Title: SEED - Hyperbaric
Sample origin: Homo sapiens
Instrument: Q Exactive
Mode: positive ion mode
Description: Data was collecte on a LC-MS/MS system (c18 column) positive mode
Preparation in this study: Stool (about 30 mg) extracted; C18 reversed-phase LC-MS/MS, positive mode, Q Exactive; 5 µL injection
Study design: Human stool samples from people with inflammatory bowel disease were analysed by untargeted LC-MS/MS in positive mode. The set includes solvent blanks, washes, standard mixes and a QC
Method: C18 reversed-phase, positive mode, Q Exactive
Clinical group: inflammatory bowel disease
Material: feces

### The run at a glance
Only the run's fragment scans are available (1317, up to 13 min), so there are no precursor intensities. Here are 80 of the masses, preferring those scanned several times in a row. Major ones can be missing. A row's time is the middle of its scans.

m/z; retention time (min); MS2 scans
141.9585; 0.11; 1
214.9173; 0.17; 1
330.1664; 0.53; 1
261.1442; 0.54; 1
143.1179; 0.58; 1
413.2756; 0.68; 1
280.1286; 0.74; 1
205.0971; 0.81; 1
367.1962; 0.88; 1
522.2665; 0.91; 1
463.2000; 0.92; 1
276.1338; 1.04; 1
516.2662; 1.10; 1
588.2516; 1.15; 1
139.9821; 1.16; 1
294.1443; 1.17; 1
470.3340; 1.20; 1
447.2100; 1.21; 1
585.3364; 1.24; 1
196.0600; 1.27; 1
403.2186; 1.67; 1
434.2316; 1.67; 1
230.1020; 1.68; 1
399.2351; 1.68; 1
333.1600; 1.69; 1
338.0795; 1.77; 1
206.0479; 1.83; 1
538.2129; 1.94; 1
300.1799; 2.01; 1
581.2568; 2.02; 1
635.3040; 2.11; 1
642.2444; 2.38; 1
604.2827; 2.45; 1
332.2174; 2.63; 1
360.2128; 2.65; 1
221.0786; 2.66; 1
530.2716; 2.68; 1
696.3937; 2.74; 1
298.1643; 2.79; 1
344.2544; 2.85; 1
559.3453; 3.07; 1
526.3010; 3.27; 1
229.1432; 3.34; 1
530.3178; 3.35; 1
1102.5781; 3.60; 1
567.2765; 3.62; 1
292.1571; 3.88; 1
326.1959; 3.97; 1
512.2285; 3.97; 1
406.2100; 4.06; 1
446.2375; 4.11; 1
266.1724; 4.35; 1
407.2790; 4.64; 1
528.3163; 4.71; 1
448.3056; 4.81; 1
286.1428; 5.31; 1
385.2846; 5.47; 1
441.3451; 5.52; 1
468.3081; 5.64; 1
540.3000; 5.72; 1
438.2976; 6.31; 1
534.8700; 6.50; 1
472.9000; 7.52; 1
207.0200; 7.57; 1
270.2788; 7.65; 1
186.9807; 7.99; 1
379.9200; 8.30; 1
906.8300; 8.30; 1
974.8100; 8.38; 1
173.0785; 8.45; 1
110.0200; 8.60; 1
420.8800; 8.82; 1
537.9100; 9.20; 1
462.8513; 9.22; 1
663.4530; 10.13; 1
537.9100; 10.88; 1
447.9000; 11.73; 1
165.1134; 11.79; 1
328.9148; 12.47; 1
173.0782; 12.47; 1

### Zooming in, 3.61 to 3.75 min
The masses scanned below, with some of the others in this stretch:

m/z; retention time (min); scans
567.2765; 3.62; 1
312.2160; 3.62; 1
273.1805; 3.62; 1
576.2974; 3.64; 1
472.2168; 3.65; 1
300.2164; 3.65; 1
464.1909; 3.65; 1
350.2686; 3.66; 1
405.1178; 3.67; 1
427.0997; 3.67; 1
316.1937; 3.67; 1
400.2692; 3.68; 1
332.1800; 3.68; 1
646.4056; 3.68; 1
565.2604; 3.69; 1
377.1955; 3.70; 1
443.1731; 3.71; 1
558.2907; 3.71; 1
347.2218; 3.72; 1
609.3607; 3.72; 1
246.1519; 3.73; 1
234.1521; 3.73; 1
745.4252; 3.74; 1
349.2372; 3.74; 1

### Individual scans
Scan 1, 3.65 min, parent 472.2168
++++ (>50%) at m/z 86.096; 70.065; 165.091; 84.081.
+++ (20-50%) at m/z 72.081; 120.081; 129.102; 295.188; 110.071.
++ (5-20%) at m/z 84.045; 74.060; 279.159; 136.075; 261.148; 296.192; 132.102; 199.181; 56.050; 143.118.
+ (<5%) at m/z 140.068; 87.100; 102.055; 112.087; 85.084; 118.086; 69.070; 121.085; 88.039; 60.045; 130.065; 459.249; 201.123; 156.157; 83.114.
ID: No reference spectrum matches. No confident formula. Low-mass fragments fit 143.118 C7H15N2O+, 132.102 C6H14NO2+, 129.102 C6H13N2O+, 120.081 C8H10N+, 110.071 C5H8N3+, 86.096 C5H12N+, 84.081 C5H10N+, 84.045 C4H6NO+, 74.060 C3H8NO+, 72.081 C4H10N+, 70.065 C4H8N+, 56.050 C3H6N+. Often a marker: 120.081 (phenylalanine immonium), 110.071 (histidine immonium), 86.096 (leucine or isoleucine immonium); isomers are possible.

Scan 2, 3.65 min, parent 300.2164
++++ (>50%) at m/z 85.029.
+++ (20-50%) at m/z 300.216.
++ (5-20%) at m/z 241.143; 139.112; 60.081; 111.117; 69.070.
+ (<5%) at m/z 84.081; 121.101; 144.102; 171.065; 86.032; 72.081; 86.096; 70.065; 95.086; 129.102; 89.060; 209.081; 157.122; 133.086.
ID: [M+H]+ of CAR 9:1, C16H29NO4 (rule-based lipid annotation).
Peaks: 300.216 precursor; 241.143 C13H21O4+ (C3H9N lost); 139.112 C9H15O+; 111.117 C8H15+; 85.029 C4H5O2+; 84.081 C5H10N+; 69.070 C5H9+; 60.081 C3H10N+

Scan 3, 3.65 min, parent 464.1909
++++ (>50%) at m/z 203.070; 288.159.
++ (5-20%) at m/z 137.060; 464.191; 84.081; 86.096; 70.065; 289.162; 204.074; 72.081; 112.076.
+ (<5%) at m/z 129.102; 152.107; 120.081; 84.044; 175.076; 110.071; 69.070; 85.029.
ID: Likely formula C23H29NO9 ([M+H]+, ion C23H30NO9+). Likely class: Organooxygen compounds.
Ranked candidates for C23H29NO9 [M+H]+: COc1cc(C=CC=CC(=O)N2CCCCC2)ccc1OC1OC(C(=O)O)C(O)C(O)C1O (in silico), p=21%; COc1ccc(C=CC=CC(=O)N2CCCCC2)cc1OC1OC(C(=O)O)C(O)C(O)C1O (in silico), p=3%; other, p=76%
Peaks: 464.191 precursor; 288.159 C17H22NO3+; 203.070 C12H11O3+; 137.060 C8H9O2+; 112.076 C6H10NO+; 86.096 C5H12N+; 84.081 C5H10N+; 72.081 C4H10N+; 70.065 C4H8N+

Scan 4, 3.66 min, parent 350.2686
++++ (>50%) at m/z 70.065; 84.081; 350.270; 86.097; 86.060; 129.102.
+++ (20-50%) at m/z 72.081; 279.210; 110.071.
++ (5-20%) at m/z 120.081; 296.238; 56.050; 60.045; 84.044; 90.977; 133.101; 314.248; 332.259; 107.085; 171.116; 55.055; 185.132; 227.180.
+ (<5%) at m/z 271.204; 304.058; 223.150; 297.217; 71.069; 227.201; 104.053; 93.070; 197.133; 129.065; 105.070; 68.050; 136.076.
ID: Ion formula C21H36NO3+; adduct and structure open.
Peaks: 350.270 precursor; 332.259 C21H34NO2+ (H2O lost); 314.248 C21H32NO+ (2 H2O lost); 296.238 C21H30N+ (3 H2O lost); 279.210 C21H27+; 227.201 C14H27O2+; 185.132 C14H17+; 171.116 C13H15+; 133.101 C10H13+; 120.081 C8H10N+; 107.085 C8H11+; 105.070 C8H9+; 93.070 C7H9+; 86.097 C5H12N+; 86.060 C4H8NO+; 84.081 C5H10N+; 84.044 C4H6NO+; 72.081 C4H10N+; 70.065 C4H8N+; 68.050 C4H6N+; 60.045 C2H6NO+; 56.050 C3H6N+; 55.055 C4H7+

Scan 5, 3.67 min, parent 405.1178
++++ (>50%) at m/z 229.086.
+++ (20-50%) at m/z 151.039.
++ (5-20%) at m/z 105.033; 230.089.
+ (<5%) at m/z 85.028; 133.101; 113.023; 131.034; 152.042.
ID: Likely formula C20H20O9 ([M+H]+, ion C20H21O9+).
Ranked candidates for C20H20O9 [M+H]+: COc1ccc(C(=O)c2ccccc2)c(OC2OC(C(=O)O)C(O)C(O)C2O)c1 (in silico), p=20%; other, p=80%
Peaks: 229.086 C14H13O3+; 151.039 C8H7O3+; 105.033 C7H5O+

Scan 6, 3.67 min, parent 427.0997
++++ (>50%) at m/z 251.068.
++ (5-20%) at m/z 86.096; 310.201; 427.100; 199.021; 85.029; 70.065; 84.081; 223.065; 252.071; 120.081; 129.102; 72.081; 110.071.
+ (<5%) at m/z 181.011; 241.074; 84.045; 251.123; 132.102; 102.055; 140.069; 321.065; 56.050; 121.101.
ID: Appears at about the same time as scan 5, and the two masses fit one molecule, C20H20O9, as [M+H]+ there and [M+Na]+ here. Going by this scan only: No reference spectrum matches. No confident formula. Mass differences fit C6H8O6 to 251.068. Low-mass fragments fit 129.102 C6H13N2O+, 120.081 C8H10N+, 110.071 C5H8N3+, 86.096 C5H12N+, 85.029 C4H5O2+, 84.081 C5H10N+, 72.081 C4H10N+, 70.065 C4H8N+. Often a marker: 86.096 (leucine or isoleucine immonium); isomers are possible.

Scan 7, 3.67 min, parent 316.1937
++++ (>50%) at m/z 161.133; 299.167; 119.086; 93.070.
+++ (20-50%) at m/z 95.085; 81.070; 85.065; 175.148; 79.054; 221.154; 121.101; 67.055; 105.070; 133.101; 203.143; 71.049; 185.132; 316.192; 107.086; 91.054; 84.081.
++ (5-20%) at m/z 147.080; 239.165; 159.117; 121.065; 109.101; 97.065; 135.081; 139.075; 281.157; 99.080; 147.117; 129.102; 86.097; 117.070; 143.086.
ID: Ion formula probably C16H30NO3S+.
Peaks: 316.192 precursor; 299.167 C16H27O3S+ (NH3 lost); 281.157 C16H25O2S+ (H2O + NH3 lost); 239.165 C14H23O3+ (C2H7NS lost); 221.154 C14H21O2+; 203.143 C14H19O+; 185.132 C14H17+; 175.148 C13H19+; 161.133 C12H17+; 159.117 C12H15+; 147.117 C11H15+; 147.080 C10H11O+; 143.086 C11H11+; 139.075 C8H11O2+; 135.081 C9H11O+; 133.101 C10H13+; 121.101 C9H13+; 121.065 C8H9O+; 119.086 C9H11+; 117.070 C9H9+; 109.101 C8H13+; 107.086 C8H11+; 105.070 C8H9+; 99.080 C6H11O+; 97.065 C6H9O+; 95.085 C7H11+; 93.070 C7H9+; 91.054 C7H7+; 85.065 C5H9O+; 81.070 C6H9+; 79.054 C6H7+; 71.049 C4H7O+; 67.055 C5H7+

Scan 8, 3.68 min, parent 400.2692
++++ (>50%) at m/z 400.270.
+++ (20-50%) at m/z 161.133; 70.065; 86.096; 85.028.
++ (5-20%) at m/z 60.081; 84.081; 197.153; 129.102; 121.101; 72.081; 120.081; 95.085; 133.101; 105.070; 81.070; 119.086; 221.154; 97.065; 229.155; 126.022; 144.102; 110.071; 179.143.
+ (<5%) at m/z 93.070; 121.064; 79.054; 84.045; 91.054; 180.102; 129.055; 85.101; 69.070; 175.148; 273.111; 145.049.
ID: acylcarnitine; CAR 14:2;O2; C21H37NO6; [M+H]+.
Peaks: 400.270 precursor; 221.154 C14H21O2+; 197.153 C12H21O2+; 180.102 C10H14NO2+; 179.143 C12H19O+; 175.148 C13H19+; 161.133 C12H17+; 145.049 C6H9O4+; 144.102 C7H14NO2+; 133.101 C10H13+; 129.055 C6H9O3+; 121.101 C9H13+; 121.064 C8H9O+; 120.081 C8H10N+; 119.086 C9H11+; 105.070 C8H9+; 97.065 C6H9O+; 95.085 C7H11+; 93.070 C7H9+; 91.054 C7H7+; 86.096 C5H12N+; 85.101 C6H13+; 85.028 C4H5O2+; 84.081 C5H10N+; 84.045 C4H6NO+; 81.070 C6H9+; 79.054 C6H7+; 72.081 C4H10N+; 70.065 C4H8N+; 69.070 C5H9+; 60.081 C3H10N+

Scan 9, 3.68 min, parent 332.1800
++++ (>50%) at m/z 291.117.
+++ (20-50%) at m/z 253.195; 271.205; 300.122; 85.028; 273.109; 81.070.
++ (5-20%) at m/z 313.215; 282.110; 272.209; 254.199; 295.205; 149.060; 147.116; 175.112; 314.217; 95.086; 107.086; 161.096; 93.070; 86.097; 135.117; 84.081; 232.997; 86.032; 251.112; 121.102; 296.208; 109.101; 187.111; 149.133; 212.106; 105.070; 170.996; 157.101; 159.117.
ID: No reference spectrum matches. No confident formula. Low-mass fragments fit 159.117 C12H15+, 157.101 C12H13+, 149.133 C11H17+, 147.116 C11H15+, 135.117 C10H15+, 121.102 C9H13+, 109.101 C8H13+, 107.086 C8H11+, 105.070 C8H9+, 95.086 C7H11+, 93.070 C7H9+, 86.097 C5H12N+, 85.028 C4H5O2+, 84.081 C5H10N+, 81.070 C6H9+.

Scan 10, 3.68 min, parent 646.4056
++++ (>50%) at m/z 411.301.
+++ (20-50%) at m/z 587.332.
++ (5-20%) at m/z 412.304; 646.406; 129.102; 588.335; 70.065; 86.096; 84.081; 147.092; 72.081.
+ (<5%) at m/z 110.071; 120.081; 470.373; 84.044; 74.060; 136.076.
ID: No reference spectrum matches. Formula candidates: C35H56N3O8+, score 0.49. Mass differences fit C3H9N to 587.332. Low-mass fragments fit 147.092 C9H11N2+, 129.102 C6H13N2O+, 86.096 C5H12N+, 84.081 C5H10N+, 72.081 C4H10N+, 70.065 C4H8N+.

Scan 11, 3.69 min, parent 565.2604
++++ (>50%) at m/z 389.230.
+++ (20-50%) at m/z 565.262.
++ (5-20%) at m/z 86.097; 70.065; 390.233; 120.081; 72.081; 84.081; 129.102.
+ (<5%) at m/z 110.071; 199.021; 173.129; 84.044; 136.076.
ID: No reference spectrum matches. No confident formula. Mass differences fit C6H8O6 to 389.230. Low-mass fragments fit 129.102 C6H13N2O+, 120.081 C8H10N+, 86.097 C5H12N+, 84.081 C5H10N+, 72.081 C4H10N+, 70.065 C4H8N+. Often a marker: 86.097 (leucine or isoleucine immonium); isomers are possible.

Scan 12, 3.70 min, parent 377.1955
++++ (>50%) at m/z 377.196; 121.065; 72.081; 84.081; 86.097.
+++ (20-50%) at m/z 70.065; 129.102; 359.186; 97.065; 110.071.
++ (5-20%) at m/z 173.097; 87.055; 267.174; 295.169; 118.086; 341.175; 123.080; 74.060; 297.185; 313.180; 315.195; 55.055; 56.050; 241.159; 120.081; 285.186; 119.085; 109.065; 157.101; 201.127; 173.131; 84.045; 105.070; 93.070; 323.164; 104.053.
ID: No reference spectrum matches. Formula candidates: C22H25N4O2+, score 0.09. Mass differences fit H2O to 359.186, 2 H2O to 341.175, CH2O2 + H2O to 313.180. Low-mass fragments fit 157.101 C12H13+, 129.102 C6H13N2O+, 123.080 C8H11O+, 121.065 C8H9O+, 120.081 C8H10N+, 119.085 C9H11+, 118.086 C5H12NO2+, 110.071 C5H8N3+, 109.065 C7H9O+, 105.070 C8H9+, 97.065 C6H9O+, 93.070 C7H9+, 87.055 C3H7N2O+, 86.097 C5H12N+, 84.081 C5H10N+, 84.045 C4H6NO+, 74.060 C3H8NO+, 72.081 C4H10N+, 70.065 C4H8N+, 56.050 C3H6N+, 55.055 C4H7+. Often a marker: 110.071 (histidine immonium), 86.097 (leucine or isoleucine immonium), 84.081 (lysine or pipecolate immonium); isomers are possible.

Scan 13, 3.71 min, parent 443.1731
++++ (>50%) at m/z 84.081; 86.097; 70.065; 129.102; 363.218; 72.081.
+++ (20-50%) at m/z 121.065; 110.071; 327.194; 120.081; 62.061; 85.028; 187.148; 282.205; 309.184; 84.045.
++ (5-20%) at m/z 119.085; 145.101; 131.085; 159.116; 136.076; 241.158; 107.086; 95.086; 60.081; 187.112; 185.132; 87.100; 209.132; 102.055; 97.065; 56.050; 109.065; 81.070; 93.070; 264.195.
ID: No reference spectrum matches. No confident formula. Mass differences fit SO3 to 363.218. Low-mass fragments fit 159.116 C12H15+, 145.101 C11H13+, 136.076 C8H10NO+, 131.085 C10H11+, 129.102 C6H13N2O+, 121.065 C8H9O+, 120.081 C8H10N+, 119.085 C9H11+, 110.071 C5H8N3+, 109.065 C7H9O+, 107.086 C8H11+, 102.055 C4H8NO2+, 97.065 C6H9O+, 95.086 C7H11+, 93.070 C7H9+, 86.097 C5H12N+, 85.028 C4H5O2+, 84.081 C5H10N+, 84.045 C4H6NO+, 81.070 C6H9+, 72.081 C4H10N+, 70.065 C4H8N+, 62.061 C2H8NO+, 60.081 C3H10N+, 56.050 C3H6N+. Often a marker: 120.081 (phenylalanine immonium), 110.071 (histidine immonium), 86.097 (leucine or isoleucine immonium); isomers are possible.

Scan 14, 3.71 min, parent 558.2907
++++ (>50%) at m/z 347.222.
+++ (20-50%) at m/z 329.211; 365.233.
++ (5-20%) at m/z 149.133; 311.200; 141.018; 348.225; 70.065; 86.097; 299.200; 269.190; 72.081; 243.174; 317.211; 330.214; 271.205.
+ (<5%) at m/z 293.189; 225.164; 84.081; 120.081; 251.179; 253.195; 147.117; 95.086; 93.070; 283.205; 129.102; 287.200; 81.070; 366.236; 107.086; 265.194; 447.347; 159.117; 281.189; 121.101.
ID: Likely formula C27H40O11 ([M+NH4]+, ion C27H44NO11+). Likely class: Steroids and steroid derivatives.
Ranked candidates for C27H40O11 [M+NH4]+: CC12CCC(OC3OC(C(=O)O)C(O)C(O)C3O)CC1CCC1C2C(=O)CC2(C)C1CCC2(O)C(=O)CO, p=30%; CC12CCC(O)CC1CCC1C2C(=O)CC2(C)C1CCC2(O)C(=O)COC1OC(C(=O)O)C(O)C(O)C1O, p=19%; other, p=51%
Peaks: 365.233 C21H33O5+; 347.222 C21H31O4+; 329.211 C21H29O3+; 317.211 C20H29O3+; 299.200 C20H27O2+; 293.189 C21H25O+; 271.205 C19H27O+; 269.190 C19H25O+; 251.179 C19H23+; 243.174 C17H23O+; 225.164 C17H21+; 149.133 C11H17+; 141.018 C6H5O4+

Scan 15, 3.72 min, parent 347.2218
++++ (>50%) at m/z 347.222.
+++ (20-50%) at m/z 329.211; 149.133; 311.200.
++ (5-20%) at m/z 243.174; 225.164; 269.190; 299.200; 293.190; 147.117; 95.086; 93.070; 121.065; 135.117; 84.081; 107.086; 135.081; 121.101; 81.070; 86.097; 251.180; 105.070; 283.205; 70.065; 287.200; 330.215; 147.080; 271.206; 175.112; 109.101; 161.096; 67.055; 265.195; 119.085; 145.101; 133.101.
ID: Formula only (level 4): ion C21H31O4+; adduct uncertain.
Peaks: 347.222 precursor; 329.211 C21H29O3+ (H2O lost); 311.200 C21H27O2+ (2 H2O lost); 299.200 C20H27O2+ (CH4O2 lost); 293.190 C21H25O+ (3 H2O lost); 287.200 C19H27O2+ (C2H4O2 lost); 283.205 C20H27O+ (CH2O2 + H2O lost); 271.206 C19H27O+ (C2H4O3 lost); 269.190 C19H25O+ (C2H6O3 lost); 265.195 C20H25+; 251.180 C19H23+; 243.174 C17H23O+; 225.164 C17H21+; 175.112 C12H15O+; 161.096 C11H13O+; 149.133 C11H17+; 147.117 C11H15+; 147.080 C10H11O+; 145.101 C11H13+; 135.117 C10H15+; 135.081 C9H11O+; 133.101 C10H13+; 121.101 C9H13+; 121.065 C8H9O+; 119.085 C9H11+; 109.101 C8H13+; 107.086 C8H11+; 105.070 C8H9+; 95.086 C7H11+; 93.070 C7H9+; 81.070 C6H9+; 67.055 C5H7+

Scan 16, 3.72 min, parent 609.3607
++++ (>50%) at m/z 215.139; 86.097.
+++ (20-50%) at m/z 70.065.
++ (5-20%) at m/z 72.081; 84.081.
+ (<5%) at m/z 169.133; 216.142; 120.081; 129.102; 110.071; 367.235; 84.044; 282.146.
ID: Ion formula probably C29H49N6O8+.
Peaks: 215.139 C10H19N2O3+; 169.133 C9H17N2O+; 120.081 C8H10N+; 86.097 C5H12N+; 84.081 C5H10N+; 72.081 C4H10N+; 70.065 C4H8N+

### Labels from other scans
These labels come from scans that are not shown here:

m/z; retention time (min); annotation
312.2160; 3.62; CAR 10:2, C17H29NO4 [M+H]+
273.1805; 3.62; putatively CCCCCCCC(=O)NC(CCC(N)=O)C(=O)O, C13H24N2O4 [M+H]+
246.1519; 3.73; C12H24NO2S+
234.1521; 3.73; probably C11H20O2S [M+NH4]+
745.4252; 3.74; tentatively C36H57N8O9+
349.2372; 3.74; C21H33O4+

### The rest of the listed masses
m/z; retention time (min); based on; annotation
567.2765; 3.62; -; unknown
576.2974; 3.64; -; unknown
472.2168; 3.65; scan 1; unknown
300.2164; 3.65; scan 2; CAR 9:1, C16H29NO4 [M+H]+
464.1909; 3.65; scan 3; probably C23H29NO9 [M+H]+
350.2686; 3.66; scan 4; C21H36NO3+
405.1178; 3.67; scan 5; probably C20H20O9 [M+H]+
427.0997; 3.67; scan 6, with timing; probably [M+Na]+ of the molecule that gives 405.1178 (C20H20O9)
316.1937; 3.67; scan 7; tentatively C16H30NO3S+
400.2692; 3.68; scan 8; CAR 14:2;O2, C21H37NO6 [M+H]+
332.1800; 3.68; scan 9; unknown
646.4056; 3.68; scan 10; unknown
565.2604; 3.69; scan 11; unknown
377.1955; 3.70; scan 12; unknown
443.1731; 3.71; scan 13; unknown
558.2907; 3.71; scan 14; probably C27H40O11 [M+NH4]+
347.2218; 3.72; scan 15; C21H31O4+
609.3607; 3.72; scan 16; tentatively C29H49N6O8+

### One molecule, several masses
- At 3.67 min, 2 masses probably come from one molecule, C20H20O9: 405.1178 [M+H]+ and 427.0997 [M+Na]+.